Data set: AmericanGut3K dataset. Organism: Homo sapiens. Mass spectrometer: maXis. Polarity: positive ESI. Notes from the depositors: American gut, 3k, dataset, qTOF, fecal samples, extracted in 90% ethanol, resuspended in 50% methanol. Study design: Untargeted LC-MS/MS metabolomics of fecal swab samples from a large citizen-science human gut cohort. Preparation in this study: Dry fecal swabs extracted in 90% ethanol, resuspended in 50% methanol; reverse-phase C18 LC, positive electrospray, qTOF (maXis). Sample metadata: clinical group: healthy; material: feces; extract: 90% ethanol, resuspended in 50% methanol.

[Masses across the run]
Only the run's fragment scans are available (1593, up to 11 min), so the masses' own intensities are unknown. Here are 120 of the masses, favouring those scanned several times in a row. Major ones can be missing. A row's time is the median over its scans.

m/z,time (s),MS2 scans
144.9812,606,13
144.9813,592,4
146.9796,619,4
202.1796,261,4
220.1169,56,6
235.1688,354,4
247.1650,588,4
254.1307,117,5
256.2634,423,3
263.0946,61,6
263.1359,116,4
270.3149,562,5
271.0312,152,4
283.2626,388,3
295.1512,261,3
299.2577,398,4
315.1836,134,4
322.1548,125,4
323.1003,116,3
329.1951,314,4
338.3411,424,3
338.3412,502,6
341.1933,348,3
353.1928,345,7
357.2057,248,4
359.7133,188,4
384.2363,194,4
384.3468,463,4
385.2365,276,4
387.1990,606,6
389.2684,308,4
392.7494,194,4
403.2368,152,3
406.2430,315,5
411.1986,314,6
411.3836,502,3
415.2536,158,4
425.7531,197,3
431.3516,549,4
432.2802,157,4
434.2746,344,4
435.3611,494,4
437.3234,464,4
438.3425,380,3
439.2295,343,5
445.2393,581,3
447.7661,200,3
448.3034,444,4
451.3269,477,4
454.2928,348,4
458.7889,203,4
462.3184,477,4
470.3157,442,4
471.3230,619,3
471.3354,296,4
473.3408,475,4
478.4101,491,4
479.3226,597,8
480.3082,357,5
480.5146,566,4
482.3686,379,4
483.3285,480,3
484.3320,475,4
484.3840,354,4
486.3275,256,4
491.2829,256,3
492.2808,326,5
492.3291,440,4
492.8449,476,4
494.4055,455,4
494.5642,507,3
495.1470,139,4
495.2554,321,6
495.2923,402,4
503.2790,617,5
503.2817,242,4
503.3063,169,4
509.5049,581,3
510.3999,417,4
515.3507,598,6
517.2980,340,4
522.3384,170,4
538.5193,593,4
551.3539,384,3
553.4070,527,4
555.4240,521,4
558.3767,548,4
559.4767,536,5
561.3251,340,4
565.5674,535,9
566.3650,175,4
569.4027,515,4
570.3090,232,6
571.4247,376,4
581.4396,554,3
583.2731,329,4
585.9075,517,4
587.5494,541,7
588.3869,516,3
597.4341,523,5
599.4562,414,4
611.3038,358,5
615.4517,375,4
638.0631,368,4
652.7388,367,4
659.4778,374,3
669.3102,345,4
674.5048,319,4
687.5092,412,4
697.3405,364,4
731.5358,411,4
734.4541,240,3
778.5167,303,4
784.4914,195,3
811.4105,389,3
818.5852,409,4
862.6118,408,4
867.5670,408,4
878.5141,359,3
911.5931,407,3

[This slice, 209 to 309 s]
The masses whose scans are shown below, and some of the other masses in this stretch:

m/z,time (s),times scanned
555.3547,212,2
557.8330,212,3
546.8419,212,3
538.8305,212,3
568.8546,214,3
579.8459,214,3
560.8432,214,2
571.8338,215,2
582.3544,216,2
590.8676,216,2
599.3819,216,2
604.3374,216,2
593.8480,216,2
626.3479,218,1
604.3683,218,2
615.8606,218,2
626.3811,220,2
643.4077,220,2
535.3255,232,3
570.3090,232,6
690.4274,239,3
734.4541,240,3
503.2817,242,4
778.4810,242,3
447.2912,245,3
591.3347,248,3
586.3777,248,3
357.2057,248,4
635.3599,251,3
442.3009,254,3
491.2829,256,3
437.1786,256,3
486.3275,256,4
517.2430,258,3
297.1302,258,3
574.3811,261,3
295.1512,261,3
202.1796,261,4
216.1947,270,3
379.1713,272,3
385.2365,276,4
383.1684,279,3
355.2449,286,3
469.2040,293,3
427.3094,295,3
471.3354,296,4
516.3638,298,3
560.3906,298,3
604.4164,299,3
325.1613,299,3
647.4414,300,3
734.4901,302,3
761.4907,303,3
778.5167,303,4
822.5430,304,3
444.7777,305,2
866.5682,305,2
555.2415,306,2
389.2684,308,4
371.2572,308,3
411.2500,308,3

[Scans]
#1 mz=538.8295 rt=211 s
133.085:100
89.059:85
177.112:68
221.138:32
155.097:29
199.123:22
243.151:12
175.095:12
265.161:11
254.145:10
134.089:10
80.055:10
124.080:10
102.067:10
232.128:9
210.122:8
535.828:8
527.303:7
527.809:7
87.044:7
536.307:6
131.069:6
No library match. Formula: undetermined. Fragments with one fitting formula: 89.059 C4H9O2+, 87.044 C4H7O2+. Often a marker: 89.059 (polyethylene glycol unit); isomers are possible.

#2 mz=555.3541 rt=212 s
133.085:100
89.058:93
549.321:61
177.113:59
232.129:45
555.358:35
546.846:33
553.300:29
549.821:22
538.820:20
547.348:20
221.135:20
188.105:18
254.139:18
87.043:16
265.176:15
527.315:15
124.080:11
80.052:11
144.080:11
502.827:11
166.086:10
Best ion formula, uncertain: C30H51O9+. A better scan would help confirm this. Much of the strong signal is not assigned to this ion.

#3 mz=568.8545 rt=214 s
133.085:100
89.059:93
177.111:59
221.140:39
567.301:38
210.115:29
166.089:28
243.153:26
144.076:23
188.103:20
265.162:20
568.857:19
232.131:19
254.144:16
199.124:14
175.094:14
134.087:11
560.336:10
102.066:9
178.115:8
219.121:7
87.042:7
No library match. Formula: undetermined. Fragments with one fitting formula: 144.076 C5H10N3O2+, 102.066 C3H8N3O+, 89.059 C4H9O2+. Often a marker: 89.059 (polyethylene glycol unit); isomers are possible.

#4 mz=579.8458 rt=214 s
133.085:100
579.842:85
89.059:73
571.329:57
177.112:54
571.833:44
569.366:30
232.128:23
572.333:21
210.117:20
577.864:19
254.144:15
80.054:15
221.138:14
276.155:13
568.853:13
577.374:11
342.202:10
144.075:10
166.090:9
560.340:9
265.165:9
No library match. Formula: undetermined. Fragments with one fitting formula: 89.059 C4H9O2+. Often a marker: 89.059 (polyethylene glycol unit); isomers are possible.

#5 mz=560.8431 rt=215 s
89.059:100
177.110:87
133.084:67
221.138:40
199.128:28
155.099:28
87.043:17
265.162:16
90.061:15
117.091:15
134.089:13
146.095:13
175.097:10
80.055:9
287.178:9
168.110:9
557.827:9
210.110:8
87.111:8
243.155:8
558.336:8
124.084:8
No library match. Formula: undetermined. Fragments with one fitting formula: 117.091 C6H13O2+, 89.059 C4H9O2+, 87.043 C4H7O2+. Often a marker: 89.059 (polyethylene glycol unit); isomers are possible.

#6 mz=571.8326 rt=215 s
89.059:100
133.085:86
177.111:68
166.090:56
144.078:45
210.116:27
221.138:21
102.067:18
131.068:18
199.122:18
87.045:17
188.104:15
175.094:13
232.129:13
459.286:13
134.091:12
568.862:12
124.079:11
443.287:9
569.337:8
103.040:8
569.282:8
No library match. Formula: undetermined. Fragments with one fitting formula: 103.040 C4H7O3+, 89.059 C4H9O2+. Often a marker: 89.059 (polyethylene glycol unit); isomers are possible.

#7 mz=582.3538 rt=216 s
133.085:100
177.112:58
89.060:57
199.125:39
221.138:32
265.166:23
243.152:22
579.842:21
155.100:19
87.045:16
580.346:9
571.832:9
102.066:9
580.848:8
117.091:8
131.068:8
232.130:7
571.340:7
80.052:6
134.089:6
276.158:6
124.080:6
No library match. Formula: undetermined. Fragments with one fitting formula: 117.091 C6H13O2+, 89.060 C4H9O2+, 87.045 C4H7O2+. Often a marker: 89.060 (polyethylene glycol unit); isomers are possible.

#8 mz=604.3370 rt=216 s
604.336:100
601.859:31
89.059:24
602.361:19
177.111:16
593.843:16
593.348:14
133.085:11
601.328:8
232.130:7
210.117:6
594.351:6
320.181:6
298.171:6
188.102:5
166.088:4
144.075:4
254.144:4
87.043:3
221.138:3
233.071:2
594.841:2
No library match. Formula: undetermined. Fragments with one fitting formula: 89.059 C4H9O2+, 87.043 C4H7O2+. Often a marker: 89.059 (polyethylene glycol unit); isomers are possible.

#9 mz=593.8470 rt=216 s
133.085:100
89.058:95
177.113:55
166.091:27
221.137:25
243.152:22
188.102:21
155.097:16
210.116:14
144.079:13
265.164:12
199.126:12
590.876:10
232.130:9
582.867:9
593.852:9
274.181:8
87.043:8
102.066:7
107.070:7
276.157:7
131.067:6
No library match. Formula: undetermined. Fragments with one fitting formula: 107.070 C4H11O3+, 87.043 C4H7O2+.

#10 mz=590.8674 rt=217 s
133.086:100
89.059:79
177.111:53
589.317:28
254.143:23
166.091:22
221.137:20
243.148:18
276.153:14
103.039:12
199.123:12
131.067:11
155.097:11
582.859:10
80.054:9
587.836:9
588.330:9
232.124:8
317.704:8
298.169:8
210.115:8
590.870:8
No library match. Formula: undetermined. Fragments with one fitting formula: 103.039 C4H7O3+, 89.059 C4H9O2+. Often a marker: 89.059 (polyethylene glycol unit); isomers are possible.

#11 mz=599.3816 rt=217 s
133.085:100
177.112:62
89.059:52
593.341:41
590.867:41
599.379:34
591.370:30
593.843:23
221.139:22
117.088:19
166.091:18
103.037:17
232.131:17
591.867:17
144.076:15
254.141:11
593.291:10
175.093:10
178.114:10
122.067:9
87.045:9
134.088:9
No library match. Formula: undetermined. Fragments with one fitting formula: 144.076 C5H10N3O2+, 89.059 C4H9O2+, 87.045 C4H7O2+. Often a marker: 89.059 (polyethylene glycol unit); isomers are possible.

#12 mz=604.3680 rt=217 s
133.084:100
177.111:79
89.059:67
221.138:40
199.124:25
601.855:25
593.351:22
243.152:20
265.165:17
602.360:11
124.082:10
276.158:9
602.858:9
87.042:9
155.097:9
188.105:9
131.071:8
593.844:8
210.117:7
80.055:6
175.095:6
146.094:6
Best ion formula, uncertain: C30H54NO11+. A better scan would help confirm this.

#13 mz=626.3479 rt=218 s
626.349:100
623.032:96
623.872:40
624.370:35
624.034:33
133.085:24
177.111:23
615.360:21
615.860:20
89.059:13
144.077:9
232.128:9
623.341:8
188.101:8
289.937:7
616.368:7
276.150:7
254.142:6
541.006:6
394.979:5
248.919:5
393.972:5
Best ion formula, uncertain: C30H53NNaO11+. This ion alone may not settle the call. Much of the strong signal is not assigned to this ion.

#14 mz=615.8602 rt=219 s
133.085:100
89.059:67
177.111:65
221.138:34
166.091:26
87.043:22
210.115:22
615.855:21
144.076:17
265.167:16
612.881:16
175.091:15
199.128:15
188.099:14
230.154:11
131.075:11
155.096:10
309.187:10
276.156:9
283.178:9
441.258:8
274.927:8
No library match. Formula: undetermined. Fragments with one fitting formula: 144.076 C5H10N3O2+, 89.059 C4H9O2+, 87.043 C4H7O2+. Often a marker: 89.059 (polyethylene glycol unit); isomers are possible.

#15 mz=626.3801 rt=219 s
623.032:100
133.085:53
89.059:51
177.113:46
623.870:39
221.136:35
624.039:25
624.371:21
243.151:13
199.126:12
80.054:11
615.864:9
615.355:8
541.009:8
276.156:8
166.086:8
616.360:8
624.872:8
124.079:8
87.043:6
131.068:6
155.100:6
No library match. Formula: undetermined. Fragments with one fitting formula: 89.059 C4H9O2+, 87.043 C4H7O2+. Often a marker: 89.059 (polyethylene glycol unit); isomers are possible.

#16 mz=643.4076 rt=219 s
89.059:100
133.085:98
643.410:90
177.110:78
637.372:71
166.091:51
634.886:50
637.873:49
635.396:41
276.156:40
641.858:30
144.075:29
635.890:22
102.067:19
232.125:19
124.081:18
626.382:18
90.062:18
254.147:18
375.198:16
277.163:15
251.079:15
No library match. Formula: undetermined. Neutral losses: NH3 to 626.382. Fragments with one fitting formula: 89.059 C4H9O2+. Often a marker: 89.059 (polyethylene glycol unit); isomers are possible.

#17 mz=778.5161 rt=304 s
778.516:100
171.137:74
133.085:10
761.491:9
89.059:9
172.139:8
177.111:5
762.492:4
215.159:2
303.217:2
Likely CCCCCCCC(=O)OCCOCCOCCOCCOCCOCCOCCOCCOCCOCCOCCOCCOCCOCCO (C36H72O16, [M+NH4]+). Class: Fatty Acyls.
Peak formulas, by exact mass:
  778.516 C36H76NO16+ (precursor)
  761.491 C36H73O16+
  171.137 C10H19O2+ from *CCOC(=O)CCCCCCC
  133.085 C6H13O3+ from *CCOCCOCCO
  89.059 C4H9O2+ from *CCOCCO
Ranked candidates for C36H72O16 [M+NH4]+:
  CCCCCCCC(=O)OCCOCCOCCOCCOCCOCCOCCOCCOCCOCCOCCOCCOCCOCCO: 0.72
  CCCCC(CC)C(=O)OCCOCCOCCOCCOCCOCCOCCOCCOCCOCCOCCOCCOCCOCCO: 0.04
  none of these: 0.24

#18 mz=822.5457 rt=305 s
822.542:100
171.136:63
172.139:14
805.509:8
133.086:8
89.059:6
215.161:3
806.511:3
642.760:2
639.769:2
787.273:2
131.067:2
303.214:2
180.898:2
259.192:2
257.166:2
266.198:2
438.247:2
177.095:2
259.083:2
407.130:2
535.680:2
Tentatively CCCCCCCC(=O)OCCOCCOCCOCCOCCOCCOCCOCCOCCOCCOCCOCCOCCOCCOCCO (C38H76O17, [M+NH4]+). Class: Fatty Acyls. A better scan would help confirm this.
Peak formulas, by exact mass:
  822.542 C38H80NO17+ (precursor)
  805.509 C38H77O17+
  171.136 C10H19O2+
  133.086 C6H13O3+
  89.059 C4H9O2+
Ranked candidates for C38H76O17 [M+NH4]+:
  CCCCCCCC(=O)OCCOCCOCCOCCOCCOCCOCCOCCOCCOCCOCCOCCOCCOCCOCCO: 0.69
  CCCCC(CC)C(=O)OCCOCCOCCOCCOCCOCCOCCOCCOCCOCCOCCOCCOCCOCCOCCO: 0.03
  none of these: 0.28

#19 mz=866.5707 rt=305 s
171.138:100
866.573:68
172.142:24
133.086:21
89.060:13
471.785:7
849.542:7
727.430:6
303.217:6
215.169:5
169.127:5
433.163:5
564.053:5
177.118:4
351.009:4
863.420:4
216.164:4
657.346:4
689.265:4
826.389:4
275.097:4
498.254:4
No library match. Formula: undetermined. Fragments with one fitting formula: 171.138 C10H19O2+, 133.086 C6H13O3+, 89.060 C4H9O2+. Often a marker: 133.086 (polyethylene glycol unit); isomers are possible.

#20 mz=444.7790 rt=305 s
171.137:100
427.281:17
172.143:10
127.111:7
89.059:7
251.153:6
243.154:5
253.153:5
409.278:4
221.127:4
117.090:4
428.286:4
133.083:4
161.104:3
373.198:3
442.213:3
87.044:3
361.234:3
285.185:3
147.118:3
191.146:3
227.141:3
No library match. Formula: undetermined. Fragments with one fitting formula: 172.143 C8H18N3O+, 89.059 C4H9O2+.

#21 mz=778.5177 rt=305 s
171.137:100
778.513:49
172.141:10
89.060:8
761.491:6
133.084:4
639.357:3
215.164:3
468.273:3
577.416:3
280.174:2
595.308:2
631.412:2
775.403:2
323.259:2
Tentatively CCCCCCCC(=O)OCCOCCOCCOCCOCCOCCOCCOCCOCCOCCOCCOCCOCCOCCO (C36H72O16, [M+NH4]+). Class: Fatty Acyls.
Peak formulas, by exact mass:
  778.513 C36H76NO16+ (precursor)
  761.491 C36H73O16+
  171.137 C10H19O2+
  89.060 C4H9O2+
Ranked candidates for C36H72O16 [M+NH4]+:
  CCCCCCCC(=O)OCCOCCOCCOCCOCCOCCOCCOCCOCCOCCOCCOCCOCCOCCO: 0.70
  CCCCC(CC)C(=O)OCCOCCOCCOCCOCCOCCOCCOCCOCCOCCOCCOCCOCCOCCO: 0.04
  none of these: 0.26

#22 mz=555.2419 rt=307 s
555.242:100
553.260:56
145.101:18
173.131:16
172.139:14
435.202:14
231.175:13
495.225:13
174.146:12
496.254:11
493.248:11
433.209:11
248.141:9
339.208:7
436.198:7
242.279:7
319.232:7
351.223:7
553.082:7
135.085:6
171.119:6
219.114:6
Best ion formula, uncertain: C25H40NaO12+. A better scan would help confirm this.

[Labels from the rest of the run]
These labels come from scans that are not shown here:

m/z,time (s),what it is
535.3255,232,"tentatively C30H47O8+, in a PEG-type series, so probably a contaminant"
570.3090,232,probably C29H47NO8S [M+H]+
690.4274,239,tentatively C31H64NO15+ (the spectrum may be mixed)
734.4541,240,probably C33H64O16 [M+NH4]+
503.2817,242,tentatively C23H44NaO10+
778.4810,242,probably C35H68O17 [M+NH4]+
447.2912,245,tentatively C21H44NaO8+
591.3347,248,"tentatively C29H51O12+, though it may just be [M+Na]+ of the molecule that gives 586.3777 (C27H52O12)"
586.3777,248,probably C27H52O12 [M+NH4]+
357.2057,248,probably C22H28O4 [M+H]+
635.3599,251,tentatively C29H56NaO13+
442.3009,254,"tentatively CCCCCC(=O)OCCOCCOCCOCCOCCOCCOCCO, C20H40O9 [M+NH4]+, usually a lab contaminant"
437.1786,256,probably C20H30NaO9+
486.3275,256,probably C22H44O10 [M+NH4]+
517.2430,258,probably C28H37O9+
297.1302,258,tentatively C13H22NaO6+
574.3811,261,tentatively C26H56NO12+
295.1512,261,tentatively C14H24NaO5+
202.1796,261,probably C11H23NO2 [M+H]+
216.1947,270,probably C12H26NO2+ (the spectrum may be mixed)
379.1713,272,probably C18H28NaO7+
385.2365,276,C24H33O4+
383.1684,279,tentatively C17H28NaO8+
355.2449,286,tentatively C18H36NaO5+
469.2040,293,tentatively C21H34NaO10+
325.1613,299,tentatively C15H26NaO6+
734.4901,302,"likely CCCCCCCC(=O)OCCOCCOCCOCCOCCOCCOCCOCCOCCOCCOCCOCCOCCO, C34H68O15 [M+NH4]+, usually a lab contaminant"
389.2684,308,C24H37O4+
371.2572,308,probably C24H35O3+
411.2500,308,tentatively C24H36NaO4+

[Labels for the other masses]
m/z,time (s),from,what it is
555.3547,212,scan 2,"tentatively C30H51O9+ (the spectrum may be mixed), in a PEG-type series, so probably a contaminant"
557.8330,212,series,"probably an ethoxylated polymer, in a series with steps of C2H4O"
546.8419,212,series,"probably an ethoxylated polymer, in a series with steps of C2H4O"
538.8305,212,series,"probably an ethoxylated polymer, in a series with steps of C2H4O"
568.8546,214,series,"probably an ethoxylated polymer, in a series with steps of C2H4O"
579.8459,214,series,"probably an ethoxylated polymer, in a series with steps of C2H4O"
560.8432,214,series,"probably an ethoxylated polymer, in a series with steps of C2H4O"
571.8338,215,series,"probably an ethoxylated polymer, in a series with steps of C2H4O"
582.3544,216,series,"probably an ethoxylated polymer, in a series with steps of C2H4O"
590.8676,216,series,"probably an ethoxylated polymer, in a series with steps of C2H4O"
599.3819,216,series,"probably an ethoxylated polymer, in a series with steps of C2H4O"
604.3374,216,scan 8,unknown
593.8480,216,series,"probably an ethoxylated polymer, in a series with steps of C2H4O"
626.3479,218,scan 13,tentatively C30H53NNaO11+ (the spectrum may be mixed)
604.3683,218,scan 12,"tentatively C30H54NO11+, in a PEG-type series, so probably a contaminant"
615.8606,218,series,"probably an ethoxylated polymer, in a series with steps of C2H4O"
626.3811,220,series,"probably an ethoxylated polymer, in a series with steps of C2H4O"
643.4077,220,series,"probably an ethoxylated polymer, in a series with steps of C2H4O"
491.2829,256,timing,probably [M+Na]+ of the molecule that gives 486.3275 (C22H44O10)
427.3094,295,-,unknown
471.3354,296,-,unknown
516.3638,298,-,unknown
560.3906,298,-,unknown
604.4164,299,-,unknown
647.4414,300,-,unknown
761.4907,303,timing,"probably [M+H]+ of the molecule that gives 778.5167 (C36H72O16), usually a lab contaminant"
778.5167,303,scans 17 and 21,"likely CCCCCCCC(=O)OCCOCCOCCOCCOCCOCCOCCOCCOCCOCCOCCOCCOCCOCCO, C36H72O16 [M+NH4]+, usually a lab contaminant"
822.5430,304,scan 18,"tentatively CCCCCCCC(=O)OCCOCCOCCOCCOCCOCCOCCOCCOCCOCCOCCOCCOCCOCCOCCO, C38H76O17 [M+NH4]+, usually a lab contaminant"
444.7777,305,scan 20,unknown
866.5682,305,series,"probably an ethoxylated polymer, in a series with steps of C2H4O"
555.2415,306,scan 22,tentatively C25H40NaO12+

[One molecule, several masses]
- At 256 s, 2 masses probably come from one molecule, C22H44O10: 486.3275 [M+NH4]+ and 491.2829 [M+Na]+.
- At 303 s, 2 masses probably come from one molecule, likely CCCCCCCC(=O)OCCOCCOCCOCCOCCOCCOCCOCCOCCOCCOCCOCCOCCOCCO (C36H72O16), usually a lab contaminant: 778.5167 [M+NH4]+ and 761.4907 [M+H]+.